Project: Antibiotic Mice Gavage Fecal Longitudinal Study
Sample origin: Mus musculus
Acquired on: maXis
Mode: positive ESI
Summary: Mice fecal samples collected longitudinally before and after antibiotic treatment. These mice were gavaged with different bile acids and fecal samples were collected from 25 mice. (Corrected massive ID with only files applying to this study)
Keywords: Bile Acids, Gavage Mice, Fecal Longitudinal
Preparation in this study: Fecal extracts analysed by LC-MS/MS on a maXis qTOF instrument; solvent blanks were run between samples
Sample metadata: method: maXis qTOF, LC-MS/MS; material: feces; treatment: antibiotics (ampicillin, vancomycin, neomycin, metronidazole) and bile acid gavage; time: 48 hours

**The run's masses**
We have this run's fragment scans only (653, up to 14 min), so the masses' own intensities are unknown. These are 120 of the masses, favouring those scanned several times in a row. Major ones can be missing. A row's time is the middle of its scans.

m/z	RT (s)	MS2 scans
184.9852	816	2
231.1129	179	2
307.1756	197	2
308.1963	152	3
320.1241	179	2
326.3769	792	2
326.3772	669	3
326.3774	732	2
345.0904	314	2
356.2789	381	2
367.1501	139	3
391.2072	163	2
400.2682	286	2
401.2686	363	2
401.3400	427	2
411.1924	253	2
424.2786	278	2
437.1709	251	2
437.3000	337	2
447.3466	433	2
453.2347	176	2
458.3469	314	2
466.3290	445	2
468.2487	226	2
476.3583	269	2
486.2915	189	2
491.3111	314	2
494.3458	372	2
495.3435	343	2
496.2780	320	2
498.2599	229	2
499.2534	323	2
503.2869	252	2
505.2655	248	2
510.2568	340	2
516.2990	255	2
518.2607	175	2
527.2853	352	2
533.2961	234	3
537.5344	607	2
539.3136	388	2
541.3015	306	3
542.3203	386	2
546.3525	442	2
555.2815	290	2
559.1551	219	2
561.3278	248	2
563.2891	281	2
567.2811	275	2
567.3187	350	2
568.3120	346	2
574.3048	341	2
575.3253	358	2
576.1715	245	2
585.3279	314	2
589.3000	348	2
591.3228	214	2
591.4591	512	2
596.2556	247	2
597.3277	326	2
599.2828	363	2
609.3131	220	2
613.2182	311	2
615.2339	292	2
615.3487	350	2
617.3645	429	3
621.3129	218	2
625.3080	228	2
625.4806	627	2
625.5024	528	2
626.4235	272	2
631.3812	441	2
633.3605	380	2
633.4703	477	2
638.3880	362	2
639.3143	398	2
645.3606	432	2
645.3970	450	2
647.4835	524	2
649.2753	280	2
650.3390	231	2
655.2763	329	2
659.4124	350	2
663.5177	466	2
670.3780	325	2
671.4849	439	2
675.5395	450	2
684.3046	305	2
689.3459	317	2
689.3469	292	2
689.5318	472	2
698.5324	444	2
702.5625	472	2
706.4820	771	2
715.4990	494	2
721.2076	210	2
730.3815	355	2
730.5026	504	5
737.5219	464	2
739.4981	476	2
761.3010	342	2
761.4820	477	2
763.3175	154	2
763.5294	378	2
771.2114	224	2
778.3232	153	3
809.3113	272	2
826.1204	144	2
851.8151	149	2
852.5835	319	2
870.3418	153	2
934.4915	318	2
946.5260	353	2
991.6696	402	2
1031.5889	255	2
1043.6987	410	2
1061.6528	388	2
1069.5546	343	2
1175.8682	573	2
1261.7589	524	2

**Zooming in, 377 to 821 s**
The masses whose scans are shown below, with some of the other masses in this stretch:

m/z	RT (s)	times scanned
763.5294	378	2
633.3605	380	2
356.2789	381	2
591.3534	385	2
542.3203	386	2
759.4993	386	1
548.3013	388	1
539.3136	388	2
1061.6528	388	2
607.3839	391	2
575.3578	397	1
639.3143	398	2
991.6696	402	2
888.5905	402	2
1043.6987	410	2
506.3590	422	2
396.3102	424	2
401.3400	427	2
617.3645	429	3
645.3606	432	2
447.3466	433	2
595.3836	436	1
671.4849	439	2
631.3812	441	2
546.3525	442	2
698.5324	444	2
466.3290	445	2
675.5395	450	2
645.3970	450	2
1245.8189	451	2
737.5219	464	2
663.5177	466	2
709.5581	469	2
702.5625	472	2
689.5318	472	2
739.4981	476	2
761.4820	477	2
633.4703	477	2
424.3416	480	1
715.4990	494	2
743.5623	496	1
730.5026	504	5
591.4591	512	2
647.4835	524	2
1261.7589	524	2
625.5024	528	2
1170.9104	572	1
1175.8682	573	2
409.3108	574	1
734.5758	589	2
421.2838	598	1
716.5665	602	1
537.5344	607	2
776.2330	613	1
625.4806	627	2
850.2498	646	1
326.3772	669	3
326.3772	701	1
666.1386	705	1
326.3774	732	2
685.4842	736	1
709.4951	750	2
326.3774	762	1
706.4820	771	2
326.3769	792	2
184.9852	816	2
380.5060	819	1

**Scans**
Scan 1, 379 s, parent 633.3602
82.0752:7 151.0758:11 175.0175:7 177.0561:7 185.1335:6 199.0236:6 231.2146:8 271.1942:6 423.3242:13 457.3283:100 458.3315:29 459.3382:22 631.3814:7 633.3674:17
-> Ion C33H54NaO10+, likely [M+Na]+ of C33H54O10; structure open. (p = 0.72).
Annotated peaks: 151.0758 C9H11O2+ | 199.0236 C8H7O6+ | 457.3283 C27H46NaO4+ | 633.3674 precursor

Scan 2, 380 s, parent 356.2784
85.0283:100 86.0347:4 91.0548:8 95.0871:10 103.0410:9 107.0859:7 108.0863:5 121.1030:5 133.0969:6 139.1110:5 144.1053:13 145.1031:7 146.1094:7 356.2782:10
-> Ion formula probably C20H38NO4+. (p = 0.84). Likely class: Fatty Acyls.
Annotated peaks: 85.0283 C4H5O2+ | 91.0548 C7H7+ | 107.0859 C8H11+ | 139.1110 C9H15O+ | 356.2782 precursor

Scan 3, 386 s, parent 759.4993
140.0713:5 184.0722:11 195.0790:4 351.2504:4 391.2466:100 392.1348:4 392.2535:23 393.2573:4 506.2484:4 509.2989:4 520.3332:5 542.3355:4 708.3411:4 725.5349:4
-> Ion formula probably C42H72NaO10+. A better scan would help confirm this. (p = 0.74)

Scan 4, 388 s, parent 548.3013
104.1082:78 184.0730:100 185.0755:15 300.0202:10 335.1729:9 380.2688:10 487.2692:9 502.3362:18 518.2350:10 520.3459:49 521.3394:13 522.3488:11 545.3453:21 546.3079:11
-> Unassigned.

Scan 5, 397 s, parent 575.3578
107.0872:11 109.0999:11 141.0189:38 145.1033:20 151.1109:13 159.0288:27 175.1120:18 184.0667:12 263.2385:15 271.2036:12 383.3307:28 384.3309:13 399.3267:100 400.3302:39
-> Ion formula probably C33H51O8+. (p = 0.88).
Annotated peaks: 141.0189 C6H5O4+ | 151.1109 C10H15O+ | 159.0288 C6H7O5+ | 175.1120 C12H15O+ | 383.3307 C27H43O+ | 399.3267 C27H43O2+

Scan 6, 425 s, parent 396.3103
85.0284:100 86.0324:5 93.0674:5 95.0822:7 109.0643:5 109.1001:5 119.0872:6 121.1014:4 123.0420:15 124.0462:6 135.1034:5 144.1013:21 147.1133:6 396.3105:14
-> The ion is C23H42NO4+. (p = 0.96). Likely class: Fatty Acyls.
Annotated peaks: 85.0284 C4H5O2+ | 109.0643 C7H9O+ | 109.1001 C8H13+ | 121.1014 C9H13+ | 144.1013 C7H14NO2+ | 396.3105 precursor

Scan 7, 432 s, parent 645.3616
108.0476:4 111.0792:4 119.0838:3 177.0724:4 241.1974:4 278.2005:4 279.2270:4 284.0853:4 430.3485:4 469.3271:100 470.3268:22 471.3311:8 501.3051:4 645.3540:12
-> The ion is C34H54NaO10+. (p = 0.93).
Annotated peaks: 469.3271 C28H46NaO4+ | 645.3540 precursor

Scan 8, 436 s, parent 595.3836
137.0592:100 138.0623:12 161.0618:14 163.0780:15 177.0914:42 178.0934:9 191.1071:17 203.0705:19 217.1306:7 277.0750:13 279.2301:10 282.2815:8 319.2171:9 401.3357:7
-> The ion is C33H55O9+. (p = 0.95).
Annotated peaks: 137.0592 C8H9O2+ | 177.0914 C11H13O2+ | 191.1071 C12H15O2+ | 203.0705 C12H11O3+

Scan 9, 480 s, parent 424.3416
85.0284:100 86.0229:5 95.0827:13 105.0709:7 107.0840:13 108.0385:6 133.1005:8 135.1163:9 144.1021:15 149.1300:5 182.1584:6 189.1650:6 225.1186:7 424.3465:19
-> The ion is C25H46NO4+. (p = 1.00). Likely class: Fatty Acyls.
Annotated peaks: 85.0284 C4H5O2+ | 86.0229 C3H4NO2+ | 133.1005 C10H13+ | 135.1163 C10H15+ | 144.1021 C7H14NO2+ | 424.3465 precursor

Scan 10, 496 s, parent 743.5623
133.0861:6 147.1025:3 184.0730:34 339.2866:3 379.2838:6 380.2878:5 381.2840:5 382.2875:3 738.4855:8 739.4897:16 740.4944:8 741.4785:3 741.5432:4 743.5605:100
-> Fragments with one fitting formula: 133.0861 C6H13O3+. Possible markers: 133.0861 (polyethylene glycol unit).

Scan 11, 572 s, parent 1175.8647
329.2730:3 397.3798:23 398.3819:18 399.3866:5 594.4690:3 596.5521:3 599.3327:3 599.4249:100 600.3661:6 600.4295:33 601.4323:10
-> Ion formula probably C70H120NaO12+. Some main peaks are unassigned, so the spectrum may be mixed.

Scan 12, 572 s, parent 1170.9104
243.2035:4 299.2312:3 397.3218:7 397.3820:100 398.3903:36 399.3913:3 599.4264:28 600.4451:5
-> Ion formula probably C70H124NO12+. Another ion of the same compound would help confirm this. (p = 0.74).
Annotated peaks: 397.3820 C29H49+ | 398.3903 C29H50+•

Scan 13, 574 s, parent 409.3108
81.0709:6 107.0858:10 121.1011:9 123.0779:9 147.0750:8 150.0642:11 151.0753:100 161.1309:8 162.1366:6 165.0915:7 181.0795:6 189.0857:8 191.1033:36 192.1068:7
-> Ion formula probably C28H41O2+. (p = 0.56). Likely class: Prenol lipids.
Annotated peaks: 107.0858 C8H11+ | 121.1011 C9H13+ | 151.0753 C9H11O2+ | 165.0915 C10H13O2+

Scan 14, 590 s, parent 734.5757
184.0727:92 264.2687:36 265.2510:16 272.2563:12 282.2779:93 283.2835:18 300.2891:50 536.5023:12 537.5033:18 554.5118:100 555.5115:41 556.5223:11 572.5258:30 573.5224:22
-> Neutral losses: C6H12O6 to 554.5118.

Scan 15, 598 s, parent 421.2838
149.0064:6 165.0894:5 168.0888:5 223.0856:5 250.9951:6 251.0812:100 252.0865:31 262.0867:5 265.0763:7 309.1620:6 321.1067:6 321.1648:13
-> Ion C27H37N2O2+, likely [M+H]+ of C27H36N2O2; structure open. (p = 0.87). Likely class: Anthracenes. A better scan would help confirm this.
Ranked candidates for C27H36N2O2 [M+H]+: 1-(2-ethylhexylamino)-4-(pentylamino)anthracene-9,10-dione, CCCCCNc1ccc(NCC(CC)CCCC)c2c1C(=O)c1ccccc1C2=O, p=0.08 | CCCCCCCCNc1ccc(NCCCCC)c2c1C(=O)c1ccccc1C2=O (in silico), p=0.08 | CCCCC(CC)CNc1ccc(NCCC(C)C)c2c1C(=O)c1ccccc1C2=O, p=0.07 | something else, p=0.77
Annotated peaks: 223.0856 C14H11N2O+ | 251.0812 C15H11N2O2+

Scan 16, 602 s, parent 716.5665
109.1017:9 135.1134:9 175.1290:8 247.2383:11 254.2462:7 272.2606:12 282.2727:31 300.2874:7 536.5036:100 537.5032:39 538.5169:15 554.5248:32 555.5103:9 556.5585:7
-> Ion C40H78NO9+, likely [M+H]+ of C40H77NO9; structure open. (p = 0.85). Likely class: Sphingolipids.
Annotated peaks: 109.1017 C8H13+ | 536.5036 C34H66NO3+ | 537.5032 C38H65O+ | 538.5169 C34H68NO3+

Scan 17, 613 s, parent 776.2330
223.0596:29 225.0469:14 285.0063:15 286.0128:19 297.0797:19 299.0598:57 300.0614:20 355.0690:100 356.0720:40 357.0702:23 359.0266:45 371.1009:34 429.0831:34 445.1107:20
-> Likely siloxane background ion. (p = 0.95)

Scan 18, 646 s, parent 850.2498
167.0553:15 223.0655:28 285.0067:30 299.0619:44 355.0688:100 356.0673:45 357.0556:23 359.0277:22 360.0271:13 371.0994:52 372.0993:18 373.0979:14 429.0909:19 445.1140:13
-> Likely siloxane background ion. (p = 0.95)

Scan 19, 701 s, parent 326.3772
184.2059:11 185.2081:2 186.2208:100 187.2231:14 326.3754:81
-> Tentative formulas, best first: C22H48N+, score 0.73. Under C22H48N+: fragments: 186.2208 C12H28N+, 184.2059 C12H26N+.

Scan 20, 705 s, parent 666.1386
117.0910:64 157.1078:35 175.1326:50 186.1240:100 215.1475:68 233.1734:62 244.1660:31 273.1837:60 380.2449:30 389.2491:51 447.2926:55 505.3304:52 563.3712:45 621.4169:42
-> Fragments with one fitting formula: 157.1078 C6H13N4O+, 117.0910 C6H13O2+.

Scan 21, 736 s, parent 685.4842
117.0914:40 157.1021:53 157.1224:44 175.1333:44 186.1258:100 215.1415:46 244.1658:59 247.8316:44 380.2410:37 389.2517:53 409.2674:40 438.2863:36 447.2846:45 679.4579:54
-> Fragments with one fitting formula: 157.1224 C9H17O2+, 117.0914 C6H13O2+.

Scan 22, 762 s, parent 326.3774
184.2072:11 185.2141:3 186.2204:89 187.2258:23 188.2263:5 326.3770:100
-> Ion formula probably C22H48N+. A better scan would help confirm this.

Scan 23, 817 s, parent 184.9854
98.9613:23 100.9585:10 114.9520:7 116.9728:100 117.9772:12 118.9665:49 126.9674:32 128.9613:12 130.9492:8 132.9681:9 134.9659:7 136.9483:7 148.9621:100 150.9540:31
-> Likely inorganic or metal-containing ion. (p = 0.80)

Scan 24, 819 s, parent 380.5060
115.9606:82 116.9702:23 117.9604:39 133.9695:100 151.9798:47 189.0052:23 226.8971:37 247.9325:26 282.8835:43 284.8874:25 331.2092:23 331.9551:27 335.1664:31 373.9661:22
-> Likely inorganic or metal-containing ion. (p = 0.65)

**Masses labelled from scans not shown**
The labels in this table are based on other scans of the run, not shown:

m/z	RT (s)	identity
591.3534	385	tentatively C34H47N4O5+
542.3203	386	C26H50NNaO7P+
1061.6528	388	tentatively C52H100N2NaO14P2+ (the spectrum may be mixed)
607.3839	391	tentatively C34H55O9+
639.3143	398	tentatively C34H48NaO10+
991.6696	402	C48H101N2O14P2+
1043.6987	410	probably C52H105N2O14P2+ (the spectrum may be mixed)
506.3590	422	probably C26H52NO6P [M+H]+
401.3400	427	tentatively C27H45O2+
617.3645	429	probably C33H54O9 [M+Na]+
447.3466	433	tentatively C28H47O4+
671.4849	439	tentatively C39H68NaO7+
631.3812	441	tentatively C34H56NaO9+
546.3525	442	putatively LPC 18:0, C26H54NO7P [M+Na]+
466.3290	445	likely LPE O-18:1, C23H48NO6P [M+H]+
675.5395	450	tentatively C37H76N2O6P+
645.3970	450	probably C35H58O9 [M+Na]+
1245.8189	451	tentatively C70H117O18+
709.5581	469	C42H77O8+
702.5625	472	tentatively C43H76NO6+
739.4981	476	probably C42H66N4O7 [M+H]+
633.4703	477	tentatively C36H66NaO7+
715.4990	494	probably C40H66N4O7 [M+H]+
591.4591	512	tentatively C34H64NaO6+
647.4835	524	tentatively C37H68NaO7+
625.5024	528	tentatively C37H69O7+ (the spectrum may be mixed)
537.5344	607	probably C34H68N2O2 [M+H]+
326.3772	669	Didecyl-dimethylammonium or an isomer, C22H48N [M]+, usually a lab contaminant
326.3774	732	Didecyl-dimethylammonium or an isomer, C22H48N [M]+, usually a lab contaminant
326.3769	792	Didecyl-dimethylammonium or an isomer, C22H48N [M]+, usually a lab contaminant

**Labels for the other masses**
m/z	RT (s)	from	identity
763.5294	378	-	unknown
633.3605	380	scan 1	probably C33H54O10 [M+Na]+
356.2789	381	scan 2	tentatively C20H38NO4+
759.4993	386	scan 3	tentatively C42H72NaO10+
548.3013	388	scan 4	unknown
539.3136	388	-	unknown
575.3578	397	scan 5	tentatively C33H51O8+
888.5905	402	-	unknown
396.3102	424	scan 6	C23H42NO4+
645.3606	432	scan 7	C34H54NaO10+
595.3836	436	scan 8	C33H55O9+
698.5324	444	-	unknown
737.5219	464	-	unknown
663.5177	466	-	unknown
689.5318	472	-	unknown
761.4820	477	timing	probably [M+Na]+ of the molecule that gives 739.4981 (C42H66N4O7)
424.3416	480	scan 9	C25H46NO4+
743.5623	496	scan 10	unknown
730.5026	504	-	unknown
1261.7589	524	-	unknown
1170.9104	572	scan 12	tentatively C70H124NO12+
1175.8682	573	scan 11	tentatively C70H120NaO12+ (the spectrum may be mixed)
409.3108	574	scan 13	tentatively C28H41O2+
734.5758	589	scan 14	unknown
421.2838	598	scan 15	probably C27H36N2O2 [M+H]+
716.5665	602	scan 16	probably C40H77NO9 [M+H]+
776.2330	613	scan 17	probably a siloxane background ion
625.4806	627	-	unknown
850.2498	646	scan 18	probably a siloxane background ion
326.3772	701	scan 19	unknown
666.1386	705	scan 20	unknown
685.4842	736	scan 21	unknown
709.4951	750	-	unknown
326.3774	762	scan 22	tentatively C22H48N+
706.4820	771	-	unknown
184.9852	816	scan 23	probably an inorganic or metal-containing ion
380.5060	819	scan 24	probably an inorganic or metal-containing ion

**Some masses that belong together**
- At 476 s, 2 masses probably come from one molecule, C42H66N4O7: 739.4981 [M+H]+ and 761.4820 [M+Na]+.